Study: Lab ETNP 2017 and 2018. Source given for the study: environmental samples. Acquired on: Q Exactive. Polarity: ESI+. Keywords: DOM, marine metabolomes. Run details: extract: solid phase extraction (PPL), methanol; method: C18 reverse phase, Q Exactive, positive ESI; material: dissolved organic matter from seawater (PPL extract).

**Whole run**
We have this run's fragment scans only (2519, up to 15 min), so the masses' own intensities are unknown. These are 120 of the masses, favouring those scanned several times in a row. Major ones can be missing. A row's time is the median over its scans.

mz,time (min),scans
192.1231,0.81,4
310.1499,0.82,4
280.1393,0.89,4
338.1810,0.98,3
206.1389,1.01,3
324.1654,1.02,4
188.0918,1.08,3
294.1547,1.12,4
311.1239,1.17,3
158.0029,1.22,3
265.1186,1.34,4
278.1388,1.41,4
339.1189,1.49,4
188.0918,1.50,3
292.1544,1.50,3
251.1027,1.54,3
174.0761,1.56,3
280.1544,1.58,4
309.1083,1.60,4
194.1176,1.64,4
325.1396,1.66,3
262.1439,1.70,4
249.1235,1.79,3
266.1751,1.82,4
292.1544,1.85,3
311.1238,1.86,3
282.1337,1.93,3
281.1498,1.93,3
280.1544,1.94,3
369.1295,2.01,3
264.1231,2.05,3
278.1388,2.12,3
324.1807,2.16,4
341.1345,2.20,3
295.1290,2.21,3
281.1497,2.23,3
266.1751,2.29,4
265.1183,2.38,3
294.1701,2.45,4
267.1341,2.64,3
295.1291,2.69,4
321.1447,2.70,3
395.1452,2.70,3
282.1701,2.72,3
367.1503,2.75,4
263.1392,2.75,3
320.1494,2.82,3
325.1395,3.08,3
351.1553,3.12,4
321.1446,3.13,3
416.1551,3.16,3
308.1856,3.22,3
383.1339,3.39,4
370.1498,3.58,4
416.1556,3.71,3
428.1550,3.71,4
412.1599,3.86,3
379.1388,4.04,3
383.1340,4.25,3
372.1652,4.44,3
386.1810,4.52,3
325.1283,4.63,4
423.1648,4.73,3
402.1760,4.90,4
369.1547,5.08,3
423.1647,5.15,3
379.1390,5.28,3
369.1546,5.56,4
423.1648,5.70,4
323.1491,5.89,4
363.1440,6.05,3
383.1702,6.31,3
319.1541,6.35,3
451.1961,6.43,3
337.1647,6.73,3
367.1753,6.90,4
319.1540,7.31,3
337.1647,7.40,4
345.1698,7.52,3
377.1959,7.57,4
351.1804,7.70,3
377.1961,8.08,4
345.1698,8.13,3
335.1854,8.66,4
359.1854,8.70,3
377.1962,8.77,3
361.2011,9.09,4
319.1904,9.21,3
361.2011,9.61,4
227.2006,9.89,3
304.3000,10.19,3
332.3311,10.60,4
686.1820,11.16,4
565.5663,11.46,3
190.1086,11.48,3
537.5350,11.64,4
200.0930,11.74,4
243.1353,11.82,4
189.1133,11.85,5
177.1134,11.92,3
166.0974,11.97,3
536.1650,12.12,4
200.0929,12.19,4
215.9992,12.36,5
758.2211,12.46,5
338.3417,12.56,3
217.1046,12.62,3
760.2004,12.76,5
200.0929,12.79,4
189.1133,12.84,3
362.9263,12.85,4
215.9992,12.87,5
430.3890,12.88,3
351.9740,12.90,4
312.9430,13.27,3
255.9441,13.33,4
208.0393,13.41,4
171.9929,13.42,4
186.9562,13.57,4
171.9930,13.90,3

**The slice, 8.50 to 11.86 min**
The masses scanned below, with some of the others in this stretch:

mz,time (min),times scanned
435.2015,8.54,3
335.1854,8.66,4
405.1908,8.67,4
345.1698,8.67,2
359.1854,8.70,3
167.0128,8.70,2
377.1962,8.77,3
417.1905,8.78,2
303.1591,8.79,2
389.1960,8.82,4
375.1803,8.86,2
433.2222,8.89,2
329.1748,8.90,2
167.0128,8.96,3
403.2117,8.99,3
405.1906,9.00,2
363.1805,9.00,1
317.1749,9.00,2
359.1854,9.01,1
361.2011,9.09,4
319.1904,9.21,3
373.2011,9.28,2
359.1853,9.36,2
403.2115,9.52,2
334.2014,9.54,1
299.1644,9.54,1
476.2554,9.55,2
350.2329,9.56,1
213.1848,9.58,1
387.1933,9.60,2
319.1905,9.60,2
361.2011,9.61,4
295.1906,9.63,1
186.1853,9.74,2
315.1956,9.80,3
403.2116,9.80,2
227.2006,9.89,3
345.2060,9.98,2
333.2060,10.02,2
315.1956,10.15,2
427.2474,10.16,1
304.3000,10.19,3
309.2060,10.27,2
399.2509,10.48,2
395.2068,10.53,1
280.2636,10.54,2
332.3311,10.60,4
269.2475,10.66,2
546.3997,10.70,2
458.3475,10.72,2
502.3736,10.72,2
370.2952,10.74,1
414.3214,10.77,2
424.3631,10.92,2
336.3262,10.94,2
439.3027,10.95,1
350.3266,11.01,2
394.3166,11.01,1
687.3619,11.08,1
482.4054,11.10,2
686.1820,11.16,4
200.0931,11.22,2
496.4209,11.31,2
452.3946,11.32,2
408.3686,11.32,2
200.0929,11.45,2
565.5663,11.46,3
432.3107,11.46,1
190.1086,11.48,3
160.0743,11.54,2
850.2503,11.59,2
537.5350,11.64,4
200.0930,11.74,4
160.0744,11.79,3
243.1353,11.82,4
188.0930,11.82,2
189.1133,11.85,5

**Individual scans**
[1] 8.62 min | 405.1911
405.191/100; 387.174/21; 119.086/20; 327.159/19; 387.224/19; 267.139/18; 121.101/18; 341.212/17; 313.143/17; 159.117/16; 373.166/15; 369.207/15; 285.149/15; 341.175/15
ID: Ion formula C22H29O7+; adduct and structure open. (p = 1.00).
Fragment ions: 119.086 = C9H11+; 121.101 = C9H13+; 159.117 = C12H15+; 267.139 = C18H19O2+; 285.149 = C18H21O3+; 313.143 = C19H21O4+ (loss of C3H8O3); 327.159 = C20H23O4+ (loss of C2H6O3); 341.175 = C21H25O4+ (loss of CH2O2 + H2O); 373.166 = C21H25O6+ (loss of CH4O); 405.191 = precursor

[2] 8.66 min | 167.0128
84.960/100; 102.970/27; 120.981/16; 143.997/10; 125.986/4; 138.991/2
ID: Likely inorganic or metal-containing ion. (p = 0.80)

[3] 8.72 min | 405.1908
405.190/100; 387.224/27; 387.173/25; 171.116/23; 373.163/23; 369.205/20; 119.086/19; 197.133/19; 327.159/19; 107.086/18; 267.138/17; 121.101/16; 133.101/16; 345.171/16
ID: C22H29O7+; most likely C22H28O7 as [M+H]+. No structure assigned. (p = 0.73).
Fragment ions: 107.086 = C8H11+; 119.086 = C9H11+; 121.101 = C9H13+; 133.101 = C10H13+; 171.116 = C13H15+; 197.133 = C15H17+; 267.138 = C18H19O2+; 327.159 = C20H23O4+ (loss of C2H6O3); 345.171 = C20H25O5+ (loss of C2H4O2); 405.190 = precursor

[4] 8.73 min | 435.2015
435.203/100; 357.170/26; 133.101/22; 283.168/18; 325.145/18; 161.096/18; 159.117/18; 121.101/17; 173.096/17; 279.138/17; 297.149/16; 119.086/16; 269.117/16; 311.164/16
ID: Ion formula probably C23H31O8+. (p = 0.59).
Fragment ions: 119.086 = C9H11+; 121.101 = C9H13+; 133.101 = C10H13+; 159.117 = C12H15+; 161.096 = C11H13O+; 173.096 = C12H13O+; 269.117 = C17H17O3+; 297.149 = C19H21O3+; 311.164 = C20H23O3+; 357.170 = C21H25O5+ (loss of C2H6O3); 435.203 = precursor

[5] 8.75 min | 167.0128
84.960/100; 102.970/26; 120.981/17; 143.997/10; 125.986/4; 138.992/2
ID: Likely inorganic or metal-containing ion. (p = 0.80)

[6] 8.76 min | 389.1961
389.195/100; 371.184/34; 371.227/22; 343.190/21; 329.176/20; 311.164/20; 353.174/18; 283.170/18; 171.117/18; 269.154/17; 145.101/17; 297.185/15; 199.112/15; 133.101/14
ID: Ion formula C22H29O6+; adduct and structure open. (p = 1.00).
Fragment ions: 133.101 = C10H13+; 145.101 = C11H13+; 171.117 = C13H15+; 199.112 = C14H15O+; 269.154 = C18H21O2+; 283.170 = C19H23O2+; 297.185 = C20H25O2+ (loss of C2H4O4); 311.164 = C20H23O3+ (loss of C2H6O3); 329.176 = C20H25O4+ (loss of C2H4O2); 343.190 = C21H27O4+ (loss of CH2O2); 353.174 = C22H25O4+ (loss of 2 H2O); 389.195 = precursor

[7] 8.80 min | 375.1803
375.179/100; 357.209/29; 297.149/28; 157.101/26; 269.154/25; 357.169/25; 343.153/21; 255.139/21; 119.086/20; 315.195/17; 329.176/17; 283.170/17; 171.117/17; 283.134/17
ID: Ion formula C21H27O6+; adduct and structure open. (p = 1.00).
Fragment ions: 119.086 = C9H11+; 157.101 = C12H13+; 171.117 = C13H15+; 269.154 = C18H21O2+; 283.134 = C18H19O3+ (loss of C3H8O3); 283.170 = C19H23O2+ (loss of C2H4O4); 297.149 = C19H21O3+ (loss of C2H6O3); 329.176 = C20H25O4+ (loss of CH2O2); 343.153 = C20H23O5+ (loss of CH4O); 375.179 = precursor

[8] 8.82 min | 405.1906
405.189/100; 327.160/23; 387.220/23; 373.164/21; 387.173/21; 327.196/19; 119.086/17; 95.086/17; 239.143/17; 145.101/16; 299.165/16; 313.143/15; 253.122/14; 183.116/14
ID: C22H29O7+; most likely C22H28O7 as [M+H]+. No structure assigned. (p = 0.83).
Fragment ions: 95.086 = C7H11+; 119.086 = C9H11+; 145.101 = C11H13+; 183.116 = C14H15+; 239.143 = C17H19O+; 253.122 = C17H17O2+; 299.165 = C19H23O3+; 313.143 = C19H21O4+ (loss of C3H8O3); 327.160 = C20H23O4+ (loss of C2H6O3); 327.196 = C21H27O3+ (loss of CH2O4); 373.164 = C21H25O6+ (loss of CH4O); 405.189 = precursor
Chance of each structure for C22H28O7 [M+H]+: COC(=O)C1CC(OC)C(=O)C2C1(C)CCC1C(=O)OC(c3ccoc3)CC12C: 42%; C=C1CC23CC1(O)CCC2C12CCC(OC(C)=O)C(C)(C(=O)O1)C2C3C(=O)OC: 5%; something else: 53%

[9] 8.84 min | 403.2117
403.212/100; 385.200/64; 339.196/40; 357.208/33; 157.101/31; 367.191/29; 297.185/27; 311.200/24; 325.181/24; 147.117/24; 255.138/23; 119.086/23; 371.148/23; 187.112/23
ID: Ion formula C23H31O6+; adduct and structure open. (p = 1.00).
Fragment ions: 119.086 = C9H11+; 147.117 = C11H15+; 157.101 = C12H13+; 187.112 = C13H15O+; 255.138 = C17H19O2+; 297.185 = C20H25O2+; 311.200 = C21H27O2+ (loss of C2H4O4); 325.181 = C21H25O3+ (loss of C2H6O3); 339.196 = C22H27O3+ (loss of CH2O2 + H2O); 357.208 = C22H29O4+ (loss of CH2O2); 367.191 = C23H27O4+ (loss of 2 H2O); 403.212 = precursor

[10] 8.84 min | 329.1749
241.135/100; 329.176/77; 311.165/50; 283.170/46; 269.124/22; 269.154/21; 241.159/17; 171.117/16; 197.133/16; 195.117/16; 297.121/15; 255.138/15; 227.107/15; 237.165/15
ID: Ion formula C20H25O4+; adduct and structure open. (p = 1.00).
Fragment ions: 171.117 = C13H15+; 195.117 = C15H15+; 197.133 = C15H17+; 227.107 = C15H15O2+; 237.165 = C18H21+ (loss of C2H4O4); 241.159 = C17H21O+ (loss of C3H4O3); 255.138 = C17H19O2+ (loss of C3H6O2); 269.154 = C18H21O2+ (loss of C2H4O2); 283.170 = C19H23O2+ (loss of CH2O2); 311.165 = C20H23O3+ (loss of H2O); 329.176 = precursor

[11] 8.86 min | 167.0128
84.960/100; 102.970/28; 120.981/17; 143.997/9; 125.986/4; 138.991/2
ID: Likely inorganic or metal-containing ion. (p = 0.80)

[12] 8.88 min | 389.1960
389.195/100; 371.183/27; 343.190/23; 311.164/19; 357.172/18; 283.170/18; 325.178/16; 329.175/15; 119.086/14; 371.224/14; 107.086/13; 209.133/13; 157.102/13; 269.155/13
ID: Ion formula C22H29O6+; adduct and structure open. (p = 1.00).
Fragment ions: 107.086 = C8H11+; 119.086 = C9H11+; 157.102 = C12H13+; 209.133 = C16H17+; 269.155 = C18H21O2+; 283.170 = C19H23O2+; 311.164 = C20H23O3+ (loss of C2H6O3); 329.175 = C20H25O4+ (loss of C2H4O2); 343.190 = C21H27O4+ (loss of CH2O2); 389.195 = precursor

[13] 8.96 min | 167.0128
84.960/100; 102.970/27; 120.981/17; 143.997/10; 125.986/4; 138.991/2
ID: Likely inorganic or metal-containing ion. (p = 0.80)

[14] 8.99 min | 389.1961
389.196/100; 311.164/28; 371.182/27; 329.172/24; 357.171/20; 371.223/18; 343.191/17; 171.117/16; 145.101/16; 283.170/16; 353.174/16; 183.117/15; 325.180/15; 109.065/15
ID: C22H29O6+; most likely C22H28O6 as [M+H]+. No structure assigned. (p = 0.75).
Fragment ions: 109.065 = C7H9O+; 145.101 = C11H13+; 171.117 = C13H15+; 183.117 = C14H15+; 283.170 = C19H23O2+; 311.164 = C20H23O3+ (loss of C2H6O3); 325.180 = C21H25O3+ (loss of CH2O2 + H2O); 343.191 = C21H27O4+ (loss of CH2O2); 353.174 = C22H25O4+ (loss of 2 H2O); 357.171 = C21H25O5+ (loss of CH4O); 389.196 = precursor

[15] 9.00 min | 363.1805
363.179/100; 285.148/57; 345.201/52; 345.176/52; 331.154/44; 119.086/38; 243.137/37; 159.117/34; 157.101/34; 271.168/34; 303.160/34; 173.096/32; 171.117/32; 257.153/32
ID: C20H27O6+; most likely C20H26O6 as [M+H]+. No structure assigned. (p = 0.70).
Fragment ions: 119.086 = C9H11+; 157.101 = C12H13+; 159.117 = C12H15+; 171.117 = C13H15+; 173.096 = C12H13O+; 257.153 = C17H21O2+; 285.148 = C18H21O3+ (loss of C2H6O3); 303.160 = C18H23O4+ (loss of C2H4O2); 331.154 = C19H23O5+ (loss of CH4O); 363.179 = precursor

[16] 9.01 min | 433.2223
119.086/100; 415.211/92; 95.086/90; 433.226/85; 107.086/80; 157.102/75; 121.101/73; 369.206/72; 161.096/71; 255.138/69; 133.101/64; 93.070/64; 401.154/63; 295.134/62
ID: C24H33O7+; most likely C24H32O7 as [M+H]+. No structure assigned. (p = 0.83).
Fragment ions: 93.070 = C7H9+; 95.086 = C7H11+; 107.086 = C8H11+; 119.086 = C9H11+; 121.101 = C9H13+; 133.101 = C10H13+; 157.102 = C12H13+; 161.096 = C11H13O+; 255.138 = C17H19O2+; 369.206 = C23H29O4+ (loss of CH2O2 + H2O); 415.211 = C24H31O6+ (loss of H2O); 433.226 = precursor

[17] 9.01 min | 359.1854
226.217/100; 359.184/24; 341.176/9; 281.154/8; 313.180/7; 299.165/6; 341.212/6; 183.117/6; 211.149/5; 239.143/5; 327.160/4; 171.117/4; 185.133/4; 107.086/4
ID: Ion formula C21H27O5+; adduct and structure open. Much of the strong signal is not assigned to this ion.

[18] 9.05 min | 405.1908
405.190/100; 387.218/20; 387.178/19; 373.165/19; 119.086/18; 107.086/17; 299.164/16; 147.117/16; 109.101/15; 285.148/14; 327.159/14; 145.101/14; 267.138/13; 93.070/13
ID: C22H29O7+; most likely C22H28O7 as [M+H]+. No structure assigned. (p = 0.83).
Fragment ions: 93.070 = C7H9+; 107.086 = C8H11+; 109.101 = C8H13+; 119.086 = C9H11+; 145.101 = C11H13+; 147.117 = C11H15+; 267.138 = C18H19O2+; 285.148 = C18H21O3+; 299.164 = C19H23O3+; 327.159 = C20H23O4+ (loss of C2H6O3); 373.165 = C21H25O6+ (loss of CH4O); 405.190 = precursor

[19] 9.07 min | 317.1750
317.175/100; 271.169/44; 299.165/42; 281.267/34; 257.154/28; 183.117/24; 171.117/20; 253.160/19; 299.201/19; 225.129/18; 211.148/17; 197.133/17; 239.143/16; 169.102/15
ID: C19H25O4+; most likely C19H24O4 as [M+H]+. No structure assigned. (p = 0.74).
Fragment ions: 169.102 = C13H13+; 171.117 = C13H15+; 183.117 = C14H15+; 197.133 = C15H17+; 211.148 = C16H19+; 239.143 = C17H19O+ (loss of C2H6O3); 253.160 = C18H21O+ (loss of CH2O2 + H2O); 257.154 = C17H21O2+ (loss of C2H4O2); 271.169 = C18H23O2+ (loss of CH2O2); 299.165 = C19H23O3+ (loss of H2O); 317.175 = precursor

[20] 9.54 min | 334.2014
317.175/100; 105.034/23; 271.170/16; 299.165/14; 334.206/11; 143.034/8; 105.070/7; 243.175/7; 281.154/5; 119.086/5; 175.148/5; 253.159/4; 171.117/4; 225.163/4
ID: C19H28NO4+; most likely C19H24O4 as [M+NH4]+. No structure assigned. (p = 0.98).
Fragment ions: 105.034 = C7H5O+; 105.070 = C8H9+; 119.086 = C9H11+; 143.034 = C6H7O4+; 171.117 = C13H15+; 175.148 = C13H19+; 225.163 = C17H21+; 243.175 = C17H23O+ (loss of C2H5NO3); 253.159 = C18H21O+; 271.170 = C18H23O2+ (loss of CH5NO2); 281.154 = C19H21O2+ (loss of 2 H2O + NH3); 299.165 = C19H23O3+ (loss of H2O + NH3); 317.175 = C19H25O4+ (loss of NH3)

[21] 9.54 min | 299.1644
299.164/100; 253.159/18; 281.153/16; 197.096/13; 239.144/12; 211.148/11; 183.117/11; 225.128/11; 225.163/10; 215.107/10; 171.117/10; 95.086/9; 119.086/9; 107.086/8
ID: Ion formula C19H23O3+; adduct and structure open. (p = 1.00).
Fragment ions: 95.086 = C7H11+; 107.086 = C8H11+; 119.086 = C9H11+; 171.117 = C13H15+; 183.117 = C14H15+; 197.096 = C14H13O+; 211.148 = C16H19+ (loss of C3H4O3); 215.107 = C14H15O2+ (loss of C5H8O); 225.128 = C16H17O+ (loss of C3H6O2); 225.163 = C17H21+ (loss of C2H2O3); 239.144 = C17H19O+ (loss of C2H4O2); 253.159 = C18H21O+ (loss of CH2O2); 281.153 = C19H21O2+ (loss of H2O); 299.164 = precursor

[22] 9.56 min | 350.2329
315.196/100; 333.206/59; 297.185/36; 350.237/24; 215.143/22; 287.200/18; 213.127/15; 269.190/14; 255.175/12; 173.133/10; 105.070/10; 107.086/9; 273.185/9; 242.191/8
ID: Ion formula C20H32NO4+; adduct and structure open. (p = 1.00).
Fragment ions: 105.070 = C8H9+; 107.086 = C8H11+; 173.133 = C13H17+; 215.143 = C15H19O+; 242.191 = C17H24N+; 255.175 = C18H23O+; 269.190 = C19H25O+; 273.185 = C18H25O2+ (loss of C2H7NO2); 287.200 = C19H27O2+ (loss of CH5NO2); 297.185 = C20H25O2+ (loss of 2 H2O + NH3); 315.196 = C20H27O3+ (loss of H2O + NH3); 333.206 = C20H29O4+ (loss of NH3); 350.237 = precursor

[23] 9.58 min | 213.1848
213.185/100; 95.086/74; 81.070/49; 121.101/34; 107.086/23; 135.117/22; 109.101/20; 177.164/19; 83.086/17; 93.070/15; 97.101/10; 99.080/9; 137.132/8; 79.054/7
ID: C13H25O2+; most likely C13H24O2 as [M+H]+. No structure assigned. (p = 0.90).
Fragment ions: 79.054 = C6H7+; 81.070 = C6H9+; 83.086 = C6H11+; 93.070 = C7H9+; 95.086 = C7H11+; 97.101 = C7H13+; 99.080 = C6H11O+; 107.086 = C8H11+; 109.101 = C8H13+; 135.117 = C10H15+; 137.132 = C10H17+ (loss of C3H8O2); 177.164 = C13H21+ (loss of 2 H2O); 213.185 = precursor

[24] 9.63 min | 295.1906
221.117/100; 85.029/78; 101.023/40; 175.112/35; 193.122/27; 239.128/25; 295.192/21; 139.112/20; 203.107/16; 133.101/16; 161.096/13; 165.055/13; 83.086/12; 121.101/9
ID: C17H27O4+; most likely C17H26O4 as [M+H]+. No structure assigned. (p = 0.86).
Fragment ions: 83.086 = C6H11+; 85.029 = C4H5O2+; 101.023 = C4H5O3+; 121.101 = C9H13+; 133.101 = C10H13+; 139.112 = C9H15O+; 161.096 = C11H13O+; 165.055 = C9H9O3+; 175.112 = C12H15O+; 193.122 = C12H17O2+; 221.117 = C13H17O3+ (loss of C4H10O); 239.128 = C13H19O4+ (loss of C4H8); 295.192 = precursor

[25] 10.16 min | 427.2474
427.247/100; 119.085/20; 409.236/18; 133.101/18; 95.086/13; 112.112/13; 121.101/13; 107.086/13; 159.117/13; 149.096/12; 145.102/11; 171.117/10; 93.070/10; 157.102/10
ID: Ion formula probably C26H35O5+. (p = 0.85).
Fragment ions: 93.070 = C7H9+; 95.086 = C7H11+; 107.086 = C8H11+; 119.085 = C9H11+; 121.101 = C9H13+; 133.101 = C10H13+; 145.102 = C11H13+; 149.096 = C10H13O+; 157.102 = C12H13+; 159.117 = C12H15+; 171.117 = C13H15+; 409.236 = C26H33O4+ (loss of H2O); 427.247 = precursor

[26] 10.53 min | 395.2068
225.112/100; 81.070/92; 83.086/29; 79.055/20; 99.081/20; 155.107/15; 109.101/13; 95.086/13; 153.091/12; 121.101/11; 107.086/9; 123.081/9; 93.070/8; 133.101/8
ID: Candidate ion formulas, none certain: C21H31O7+, score 0.88. The first would be C21H30O7 as [M+H]+. Under C21H31O7+: peaks explained: 225.112 C12H17O4+, 155.107 C9H15O2+, 153.091 C9H13O2+, 133.101 C10H13+, 123.081 C8H11O+, 121.101 C9H13+, 109.101 C8H13+, 107.086 C8H11+, 99.081 C6H11O+, 95.086 C7H11+, 93.070 C7H9+, 83.086 C6H11+, 81.070 C6H9+, 79.055 C6H7+.

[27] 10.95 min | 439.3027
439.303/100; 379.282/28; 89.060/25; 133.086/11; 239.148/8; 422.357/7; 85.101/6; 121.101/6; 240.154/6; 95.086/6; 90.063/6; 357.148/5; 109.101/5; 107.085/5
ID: C23H44NaO6+; most likely C23H44O6 as [M+Na]+. No structure assigned. A better scan would help confirm this. (p = 0.90).
Fragment ions: 85.101 = C6H13+; 95.086 = C7H11+; 107.085 = C8H11+; 109.101 = C8H13+; 121.101 = C9H13+; 239.148 = C10H23O6+; 379.282 = C21H40NaO4+ (loss of C2H4O2); 439.303 = precursor

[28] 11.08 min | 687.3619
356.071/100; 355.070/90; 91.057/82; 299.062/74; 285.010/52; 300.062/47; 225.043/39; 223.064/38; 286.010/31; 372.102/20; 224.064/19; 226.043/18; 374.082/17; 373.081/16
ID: Ion formula probably C34H58NO9P2+. The selected precursor is its M+1 isotope peak. (p = 0.73)

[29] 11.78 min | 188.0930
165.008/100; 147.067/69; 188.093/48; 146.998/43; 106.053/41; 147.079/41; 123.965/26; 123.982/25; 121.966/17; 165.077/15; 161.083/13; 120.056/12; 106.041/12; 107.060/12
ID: Ion formula C9H10N5+; adduct and structure open. A better scan would help confirm this.

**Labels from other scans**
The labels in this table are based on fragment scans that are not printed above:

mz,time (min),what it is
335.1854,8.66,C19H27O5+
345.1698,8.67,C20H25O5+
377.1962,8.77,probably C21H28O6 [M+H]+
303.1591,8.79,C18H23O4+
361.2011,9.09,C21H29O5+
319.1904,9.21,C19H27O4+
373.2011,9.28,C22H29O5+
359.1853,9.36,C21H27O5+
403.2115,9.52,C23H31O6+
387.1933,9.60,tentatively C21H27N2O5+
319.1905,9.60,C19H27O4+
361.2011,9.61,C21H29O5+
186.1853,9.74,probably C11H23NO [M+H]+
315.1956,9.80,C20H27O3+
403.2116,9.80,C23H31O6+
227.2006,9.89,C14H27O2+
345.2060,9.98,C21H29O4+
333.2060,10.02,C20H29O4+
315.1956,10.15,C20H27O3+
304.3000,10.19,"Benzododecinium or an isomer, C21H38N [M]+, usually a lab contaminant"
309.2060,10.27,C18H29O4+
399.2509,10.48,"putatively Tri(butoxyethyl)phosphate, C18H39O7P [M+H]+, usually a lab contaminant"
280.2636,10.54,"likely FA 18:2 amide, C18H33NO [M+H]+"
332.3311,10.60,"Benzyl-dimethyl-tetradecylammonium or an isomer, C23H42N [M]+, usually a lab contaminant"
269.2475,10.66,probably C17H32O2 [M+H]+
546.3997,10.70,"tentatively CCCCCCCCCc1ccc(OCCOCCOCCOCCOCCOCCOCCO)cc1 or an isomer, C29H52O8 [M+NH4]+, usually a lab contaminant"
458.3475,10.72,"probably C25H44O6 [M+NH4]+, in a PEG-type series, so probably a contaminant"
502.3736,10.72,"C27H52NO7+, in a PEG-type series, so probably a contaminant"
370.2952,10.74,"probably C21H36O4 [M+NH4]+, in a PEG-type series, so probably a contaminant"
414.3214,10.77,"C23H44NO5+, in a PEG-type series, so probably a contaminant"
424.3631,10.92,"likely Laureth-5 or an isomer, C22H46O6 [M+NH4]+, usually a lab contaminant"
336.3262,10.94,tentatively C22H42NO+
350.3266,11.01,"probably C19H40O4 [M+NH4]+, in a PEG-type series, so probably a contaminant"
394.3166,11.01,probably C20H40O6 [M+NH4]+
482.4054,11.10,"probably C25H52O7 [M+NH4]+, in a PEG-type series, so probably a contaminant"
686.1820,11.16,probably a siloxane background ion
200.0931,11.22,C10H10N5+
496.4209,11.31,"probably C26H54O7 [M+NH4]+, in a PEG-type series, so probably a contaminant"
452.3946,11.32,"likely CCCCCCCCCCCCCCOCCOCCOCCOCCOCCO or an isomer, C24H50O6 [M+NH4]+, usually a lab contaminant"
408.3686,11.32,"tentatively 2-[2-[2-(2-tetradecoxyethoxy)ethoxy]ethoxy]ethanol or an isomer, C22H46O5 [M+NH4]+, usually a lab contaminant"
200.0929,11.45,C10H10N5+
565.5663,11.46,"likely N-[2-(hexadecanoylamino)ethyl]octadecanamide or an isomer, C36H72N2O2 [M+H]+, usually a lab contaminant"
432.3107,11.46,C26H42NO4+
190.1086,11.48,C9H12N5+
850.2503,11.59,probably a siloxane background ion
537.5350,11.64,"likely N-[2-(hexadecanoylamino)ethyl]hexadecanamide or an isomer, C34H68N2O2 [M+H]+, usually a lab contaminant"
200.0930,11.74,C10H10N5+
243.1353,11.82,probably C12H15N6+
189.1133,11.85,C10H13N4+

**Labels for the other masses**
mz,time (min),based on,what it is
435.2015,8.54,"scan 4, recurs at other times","tentatively C23H31O8+ (perhaps background, or a peak's tail)"
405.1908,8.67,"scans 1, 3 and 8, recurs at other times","probably C22H28O7 [M+H]+ (perhaps background, or a peak's tail)"
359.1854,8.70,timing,probably [M+H-H2O]+ of the molecule that gives 377.1962 (C21H28O6)
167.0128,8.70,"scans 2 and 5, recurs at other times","probably an inorganic or metal-containing ion (perhaps background, or a peak's tail)"
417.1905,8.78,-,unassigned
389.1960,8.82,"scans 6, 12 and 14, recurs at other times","probably C22H28O6 [M+H]+ (perhaps background, or a peak's tail)"
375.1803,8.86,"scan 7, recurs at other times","C21H27O6+ (perhaps background, or a peak's tail)"
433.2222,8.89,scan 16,probably C24H32O7 [M+H]+
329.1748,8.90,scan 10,C20H25O4+
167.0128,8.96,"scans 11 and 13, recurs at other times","probably an inorganic or metal-containing ion (perhaps background, or a peak's tail)"
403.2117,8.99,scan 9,C23H31O6+
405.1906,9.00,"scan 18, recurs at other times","probably C22H28O7 [M+H]+ (perhaps background, or a peak's tail)"
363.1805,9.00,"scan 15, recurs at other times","probably C20H26O6 [M+H]+ (perhaps background, or a peak's tail)"
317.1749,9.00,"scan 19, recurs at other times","probably C19H24O4 [M+H]+ (perhaps background, or a peak's tail)"
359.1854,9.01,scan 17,probably C21H27O5+ (the spectrum may be mixed)
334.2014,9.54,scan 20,probably C19H24O4 [M+NH4]+
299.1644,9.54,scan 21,C19H23O3+
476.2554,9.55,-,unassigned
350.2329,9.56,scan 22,C20H32NO4+
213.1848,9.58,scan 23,probably C13H24O2 [M+H]+
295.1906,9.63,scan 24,probably C17H26O4 [M+H]+
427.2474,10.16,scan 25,tentatively C26H35O5+
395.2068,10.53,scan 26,unassigned
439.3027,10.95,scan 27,probably C23H44O6 [M+Na]+
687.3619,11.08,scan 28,perhaps an isotope peak of C34H58NO9P2+
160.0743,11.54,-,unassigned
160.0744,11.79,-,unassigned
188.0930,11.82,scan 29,probably C9H10N5+

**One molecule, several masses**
- At 8.77 min, 2 masses probably come from one molecule, C21H28O6: 377.1962 [M+H]+ and 359.1854 [M+H-H2O]+.